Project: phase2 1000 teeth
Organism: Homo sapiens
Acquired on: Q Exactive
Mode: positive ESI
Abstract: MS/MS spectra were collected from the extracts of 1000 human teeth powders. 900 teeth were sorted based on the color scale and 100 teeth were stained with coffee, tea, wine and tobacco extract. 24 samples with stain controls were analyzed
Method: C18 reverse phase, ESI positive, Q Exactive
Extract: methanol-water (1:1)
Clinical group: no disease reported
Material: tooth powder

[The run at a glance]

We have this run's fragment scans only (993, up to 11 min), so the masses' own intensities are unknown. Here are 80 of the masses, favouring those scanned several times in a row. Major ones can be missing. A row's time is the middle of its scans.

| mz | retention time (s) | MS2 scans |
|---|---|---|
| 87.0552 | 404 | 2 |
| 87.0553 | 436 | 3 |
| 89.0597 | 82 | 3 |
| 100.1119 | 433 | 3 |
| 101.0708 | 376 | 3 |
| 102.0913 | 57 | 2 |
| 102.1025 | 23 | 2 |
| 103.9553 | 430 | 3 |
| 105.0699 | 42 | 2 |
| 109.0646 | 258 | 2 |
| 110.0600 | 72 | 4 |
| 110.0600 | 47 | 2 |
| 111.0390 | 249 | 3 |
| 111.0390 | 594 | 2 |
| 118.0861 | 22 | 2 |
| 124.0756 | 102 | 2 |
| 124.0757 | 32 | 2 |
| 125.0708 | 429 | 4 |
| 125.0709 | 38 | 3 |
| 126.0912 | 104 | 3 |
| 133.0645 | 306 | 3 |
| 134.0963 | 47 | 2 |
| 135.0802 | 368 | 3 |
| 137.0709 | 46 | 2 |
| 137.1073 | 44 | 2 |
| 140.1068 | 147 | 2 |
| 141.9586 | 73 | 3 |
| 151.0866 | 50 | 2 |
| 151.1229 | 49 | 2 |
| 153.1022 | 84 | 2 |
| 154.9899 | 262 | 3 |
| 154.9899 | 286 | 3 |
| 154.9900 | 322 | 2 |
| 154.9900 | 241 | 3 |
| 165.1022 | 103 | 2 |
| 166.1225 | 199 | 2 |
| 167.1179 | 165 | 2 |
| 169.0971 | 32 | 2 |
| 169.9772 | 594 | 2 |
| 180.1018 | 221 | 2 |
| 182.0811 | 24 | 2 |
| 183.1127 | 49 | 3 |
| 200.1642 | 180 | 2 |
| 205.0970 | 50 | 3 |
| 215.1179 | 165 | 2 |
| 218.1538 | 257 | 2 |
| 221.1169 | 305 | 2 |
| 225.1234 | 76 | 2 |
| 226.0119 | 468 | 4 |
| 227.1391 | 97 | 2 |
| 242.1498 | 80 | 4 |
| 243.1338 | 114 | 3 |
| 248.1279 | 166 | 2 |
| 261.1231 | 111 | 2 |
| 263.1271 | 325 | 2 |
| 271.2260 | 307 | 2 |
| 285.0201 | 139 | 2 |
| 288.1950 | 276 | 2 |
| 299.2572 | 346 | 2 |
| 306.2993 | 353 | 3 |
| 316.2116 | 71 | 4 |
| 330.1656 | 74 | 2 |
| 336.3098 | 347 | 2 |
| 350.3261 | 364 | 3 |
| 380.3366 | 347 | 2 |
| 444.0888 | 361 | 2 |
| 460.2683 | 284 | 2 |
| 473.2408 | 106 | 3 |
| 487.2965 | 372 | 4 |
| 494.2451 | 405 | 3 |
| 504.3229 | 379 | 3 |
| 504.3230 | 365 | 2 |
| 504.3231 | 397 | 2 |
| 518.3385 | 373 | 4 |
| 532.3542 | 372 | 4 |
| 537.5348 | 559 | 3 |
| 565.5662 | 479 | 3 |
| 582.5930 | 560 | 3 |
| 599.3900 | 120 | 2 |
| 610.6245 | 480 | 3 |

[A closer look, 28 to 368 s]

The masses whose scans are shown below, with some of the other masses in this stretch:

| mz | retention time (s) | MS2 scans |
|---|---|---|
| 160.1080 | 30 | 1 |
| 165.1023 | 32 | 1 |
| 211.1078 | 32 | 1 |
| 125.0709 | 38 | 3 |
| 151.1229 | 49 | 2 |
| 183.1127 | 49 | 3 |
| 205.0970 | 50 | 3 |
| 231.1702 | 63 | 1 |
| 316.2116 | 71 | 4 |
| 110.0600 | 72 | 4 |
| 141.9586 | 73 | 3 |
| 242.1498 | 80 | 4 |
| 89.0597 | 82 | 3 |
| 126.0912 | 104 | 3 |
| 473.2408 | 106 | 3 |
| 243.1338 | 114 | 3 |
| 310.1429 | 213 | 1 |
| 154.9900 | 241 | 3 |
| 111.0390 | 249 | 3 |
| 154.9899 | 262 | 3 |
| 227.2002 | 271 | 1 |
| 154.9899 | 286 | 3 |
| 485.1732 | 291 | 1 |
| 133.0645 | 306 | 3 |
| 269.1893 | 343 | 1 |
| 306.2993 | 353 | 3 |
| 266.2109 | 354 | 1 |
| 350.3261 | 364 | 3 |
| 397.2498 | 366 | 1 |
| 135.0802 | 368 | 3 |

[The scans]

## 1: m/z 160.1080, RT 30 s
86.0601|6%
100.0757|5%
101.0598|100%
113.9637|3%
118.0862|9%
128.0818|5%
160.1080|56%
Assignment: Ion C6H14N3O2+, likely [M+H]+ of C6H13N3O2; structure open. Likely class: Carboxylic acids and derivatives.
Chance of each structure for C6H13N3O2 [M+H]+: 0.38 Guanidinobutyric acid methyl ester, COC(=O)CCCNC(=N)N; 0.07 delta-guanidinovaleric acid, N=C(N)NCCCCC(=O)O; 0.55 not listed
Annotated peaks: 86.0601 C4H8NO+ (loss of C2H6N2O); 100.0757 C5H10NO+ (loss of CH4N2O); 101.0598 C5H9O2+ (loss of CH5N3); 118.0862 C5H12NO2+ (loss of CH2N2); 128.0818 C5H10N3O+ (loss of CH4O); 160.1080 C6H14N3O2+ (precursor)

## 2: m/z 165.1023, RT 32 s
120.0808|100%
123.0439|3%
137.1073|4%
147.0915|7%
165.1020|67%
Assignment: Ion formula C9H13N2O+; adduct and structure open.
Annotated peaks: 120.0808 C8H10N+ (loss of CH3NO); 137.1073 C8H13N2+ (loss of CO); 147.0915 C9H11N2+ (loss of H2O); 165.1020 C9H13N2O+ (precursor)

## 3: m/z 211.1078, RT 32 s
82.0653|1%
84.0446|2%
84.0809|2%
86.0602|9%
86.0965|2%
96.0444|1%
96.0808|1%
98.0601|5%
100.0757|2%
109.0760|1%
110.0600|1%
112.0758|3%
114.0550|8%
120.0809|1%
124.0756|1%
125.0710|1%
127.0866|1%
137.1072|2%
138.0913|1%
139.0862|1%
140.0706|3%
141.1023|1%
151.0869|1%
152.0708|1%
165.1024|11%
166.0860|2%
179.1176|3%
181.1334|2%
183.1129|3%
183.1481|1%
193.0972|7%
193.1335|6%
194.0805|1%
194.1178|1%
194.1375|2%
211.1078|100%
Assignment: Ion formula C10H15N2O3+; adduct and structure open.
Chance of each structure for C10H14N2O3 [M+H]+: 0.20 Cyclic-Pro-hyp, O=C1C2CC(O)CN2C(=O)C2CCCN12; 0.03 Pelopurin A, O=C1C2CCCN2C(=O)C2(O)CCCN12; 0.77 not listed
Annotated peaks: 82.0653 C5H8N+; 84.0446 C4H6NO+; 84.0809 C5H10N+; 86.0602 C4H8NO+; 86.0965 C5H12N+; 96.0444 C5H6NO+; 96.0808 C6H10N+; 98.0601 C5H8NO+; 100.0757 C5H10NO+; 109.0760 C6H9N2+; 110.0600 C6H8NO+; 112.0758 C6H10NO+ (loss of C4H5NO2); 114.0550 C5H8NO2+ (loss of C5H7NO); 120.0809 C8H10N+ (loss of C2H5NO3); 124.0756 C7H10NO+ (loss of C3H5NO2); 125.0710 C6H9N2O+ (loss of C4H6O2); 127.0866 C6H11N2O+ (loss of C4H4O2); 137.1072 C8H13N2+ (loss of C2H2O3); 138.0913 C8H12NO+ (loss of C2H3NO2); 139.0862 C7H11N2O+ (loss of C3H4O2); 140.0706 C7H10NO2+ (loss of C3H5NO); 141.1023 C7H13N2O+ (loss of C3H2O2); 151.0869 C8H11N2O+ (loss of C2H4O2); 152.0708 C8H10NO2+ (loss of C2H5NO); 165.1024 C9H13N2O+ (loss of CH2O2); 166.0860 C9H12NO2+ (loss of CH3NO); 183.1129 C9H15N2O2+ (loss of CO); 193.0972 C10H13N2O2+ (loss of H2O); 194.0805 C10H12NO3+ (loss of NH3); 211.1078 C10H15N2O3+ (precursor)

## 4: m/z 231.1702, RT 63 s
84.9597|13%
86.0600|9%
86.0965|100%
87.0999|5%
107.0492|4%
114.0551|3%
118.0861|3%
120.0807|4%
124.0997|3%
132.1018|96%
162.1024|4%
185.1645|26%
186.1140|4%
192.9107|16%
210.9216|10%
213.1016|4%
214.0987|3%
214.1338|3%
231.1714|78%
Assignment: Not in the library, but it fragments like Gly-Leu (CC(C)CC(NC(=O)CN)C(=O)O) offset by +42.0470 = +C3H6. Formula C11H22N2O3, [M+H]+. Treat the relationship as a lead only.
Annotated peaks: 86.0600 C4H8NO+; 86.0965 C5H12N+; 107.0492 C7H7O+; 120.0807 C8H10N+; 132.1018 C6H14NO2+ (loss of C5H9NO); 185.1645 C10H21N2O+ (loss of CH2O2); 231.1714 C11H23N2O3+ (precursor)

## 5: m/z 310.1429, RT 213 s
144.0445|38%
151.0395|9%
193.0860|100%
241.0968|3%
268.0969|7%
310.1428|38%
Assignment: Ion C19H20NO3+, likely [M+H]+ of C19H19NO3; structure open.
Chance of each structure for C19H19NO3 [M+H]+: 0.13 CCCc1cc(-c2oncc2-c2ccccc2)c(O)cc1OC; 0.87 not listed
Annotated peaks: 144.0445 C9H6NO+; 151.0395 C8H7O3+; 193.0860 C11H13O3+; 268.0969 C16H14NO3+ (loss of C3H6); 310.1428 C19H20NO3+ (precursor)

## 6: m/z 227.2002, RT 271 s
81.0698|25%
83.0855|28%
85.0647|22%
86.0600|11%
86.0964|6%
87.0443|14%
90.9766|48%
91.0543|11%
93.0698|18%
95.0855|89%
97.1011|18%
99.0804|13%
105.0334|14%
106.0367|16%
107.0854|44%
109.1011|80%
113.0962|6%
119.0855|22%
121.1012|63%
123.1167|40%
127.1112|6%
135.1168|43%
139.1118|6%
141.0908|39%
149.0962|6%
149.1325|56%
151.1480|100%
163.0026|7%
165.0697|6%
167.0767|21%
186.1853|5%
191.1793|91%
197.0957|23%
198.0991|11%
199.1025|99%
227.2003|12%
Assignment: Ion C14H27O2+, likely [M+H]+ of C14H26O2; structure open.
Annotated peaks: 81.0698 C6H9+; 83.0855 C6H11+; 85.0647 C5H9O+; 87.0443 C4H7O2+; 91.0543 C7H7+; 93.0698 C7H9+; 95.0855 C7H11+; 97.1011 C7H13+; 99.0804 C6H11O+; 107.0854 C8H11+; 109.1011 C8H13+; 113.0962 C7H13O+; 119.0855 C9H11+; 121.1012 C9H13+; 123.1167 C9H15+; 127.1112 C8H15O+; 139.1118 C9H15O+ (loss of C5H12O); 141.0908 C8H13O2+ (loss of C6H14); 149.1325 C11H17+; 151.1480 C11H19+ (loss of C3H8O2); 191.1793 C14H23+ (loss of 2 H2O); 227.2003 C14H27O2+ (precursor)

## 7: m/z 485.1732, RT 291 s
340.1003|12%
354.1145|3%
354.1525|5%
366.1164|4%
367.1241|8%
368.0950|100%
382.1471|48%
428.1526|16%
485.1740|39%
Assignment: Ion C25H29N2O6S+, likely [M+H]+ of C25H28N2O6S; structure open.
Annotated peaks: 340.1003 C19H18NO3S+; 354.1525 C21H24NO2S+; 366.1164 C21H20NO3S+; 368.0950 C20H18NO4S+; 382.1471 C22H24NO3S+; 428.1526 C23H26NO5S+ (loss of C2H3NO); 485.1740 C25H29N2O6S+ (precursor)

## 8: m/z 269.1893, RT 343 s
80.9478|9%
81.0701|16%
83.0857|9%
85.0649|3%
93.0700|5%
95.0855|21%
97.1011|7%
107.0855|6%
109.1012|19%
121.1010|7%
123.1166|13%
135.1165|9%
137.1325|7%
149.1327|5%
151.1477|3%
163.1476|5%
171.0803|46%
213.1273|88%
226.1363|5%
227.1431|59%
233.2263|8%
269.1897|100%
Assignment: Ion formula C19H25O+; adduct and structure open.
Chance of each structure for C19H24O [M+H]+: 0.10 CC1CCCC2(C)C1=CC(=O)c1cc(C(C)C)ccc12; 0.90 not listed
Annotated peaks: 81.0701 C6H9+; 83.0857 C6H11+; 93.0700 C7H9+; 95.0855 C7H11+; 97.1011 C7H13+; 107.0855 C8H11+; 109.1012 C8H13+; 121.1010 C9H13+; 123.1166 C9H15+; 135.1165 C10H15+; 137.1325 C10H17+; 149.1327 C11H17+; 163.1476 C12H19+; 171.0803 C12H11O+ (loss of C7H14); 213.1273 C15H17O+ (loss of C4H8); 227.1431 C16H19O+ (loss of C3H6); 269.1897 C19H25O+ (precursor)

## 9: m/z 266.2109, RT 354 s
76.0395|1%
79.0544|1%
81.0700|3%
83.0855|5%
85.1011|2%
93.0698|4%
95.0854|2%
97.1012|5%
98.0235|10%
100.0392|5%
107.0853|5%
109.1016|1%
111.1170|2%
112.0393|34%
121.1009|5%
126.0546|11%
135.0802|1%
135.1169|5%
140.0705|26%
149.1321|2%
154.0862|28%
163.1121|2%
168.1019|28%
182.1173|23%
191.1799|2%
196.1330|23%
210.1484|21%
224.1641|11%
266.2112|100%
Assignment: Ion formula C16H28NO2+; adduct and structure open.
Annotated peaks: 81.0700 C6H9+; 83.0855 C6H11+; 85.1011 C6H13+; 93.0698 C7H9+; 95.0854 C7H11+; 97.1012 C7H13+; 98.0235 C4H4NO2+; 100.0392 C4H6NO2+; 107.0853 C8H11+; 111.1170 C8H15+; 112.0393 C5H6NO2+; 121.1009 C9H13+; 126.0546 C6H8NO2+; 135.1169 C10H15+; 140.0705 C7H10NO2+; 149.1321 C11H17+; 154.0862 C8H12NO2+; 163.1121 C11H15O+; 168.1019 C9H14NO2+ (loss of C7H14); 182.1173 C10H16NO2+ (loss of C6H12); 191.1799 C14H23+ (loss of C2H5NO2); 196.1330 C11H18NO2+ (loss of C5H10); 210.1484 C12H20NO2+ (loss of C4H8); 224.1641 C13H22NO2+ (loss of C3H6); 266.2112 C16H28NO2+ (precursor)

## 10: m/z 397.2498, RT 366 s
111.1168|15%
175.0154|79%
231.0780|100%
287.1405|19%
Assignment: Ion formula C24H38KO2+; adduct and structure open. Another ion of the same compound would help confirm this.
Annotated peaks: 111.1168 C8H15+; 175.0154 C8H8KO2+; 231.0780 C12H16KO2+; 287.1405 C16H24KO2+

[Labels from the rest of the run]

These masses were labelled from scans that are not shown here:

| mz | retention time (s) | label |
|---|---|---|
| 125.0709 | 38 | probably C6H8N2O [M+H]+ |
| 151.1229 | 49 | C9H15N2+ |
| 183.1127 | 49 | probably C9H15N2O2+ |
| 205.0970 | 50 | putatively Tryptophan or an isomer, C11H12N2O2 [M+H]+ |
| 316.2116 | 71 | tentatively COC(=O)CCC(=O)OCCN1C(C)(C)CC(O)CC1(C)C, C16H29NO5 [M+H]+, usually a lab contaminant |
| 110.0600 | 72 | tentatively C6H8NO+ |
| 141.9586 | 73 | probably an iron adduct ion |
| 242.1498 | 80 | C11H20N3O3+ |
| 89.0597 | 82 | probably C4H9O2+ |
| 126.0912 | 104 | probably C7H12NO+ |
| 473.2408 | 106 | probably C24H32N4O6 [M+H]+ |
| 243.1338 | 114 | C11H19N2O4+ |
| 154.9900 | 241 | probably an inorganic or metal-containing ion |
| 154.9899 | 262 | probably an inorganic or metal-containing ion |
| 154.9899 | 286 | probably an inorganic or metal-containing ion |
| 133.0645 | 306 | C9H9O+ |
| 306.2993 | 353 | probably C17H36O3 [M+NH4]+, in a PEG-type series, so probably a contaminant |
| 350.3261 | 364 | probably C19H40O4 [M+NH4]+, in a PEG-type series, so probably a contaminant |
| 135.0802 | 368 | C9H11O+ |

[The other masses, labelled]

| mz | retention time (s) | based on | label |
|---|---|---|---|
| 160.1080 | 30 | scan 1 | probably C6H13N3O2 [M+H]+ |
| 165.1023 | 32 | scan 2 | C9H13N2O+ |
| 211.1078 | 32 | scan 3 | C10H15N2O3+ |
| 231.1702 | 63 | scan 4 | probably C11H22N2O3 [M+H]+ |
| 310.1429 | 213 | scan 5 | probably C19H19NO3 [M+H]+ |
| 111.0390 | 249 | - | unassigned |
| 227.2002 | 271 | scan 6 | probably C14H26O2 [M+H]+ |
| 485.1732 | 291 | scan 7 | probably C25H28N2O6S [M+H]+ |
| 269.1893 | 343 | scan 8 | C19H25O+ |
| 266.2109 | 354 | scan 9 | C16H28NO2+ |
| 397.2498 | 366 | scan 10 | probably C24H38KO2+ |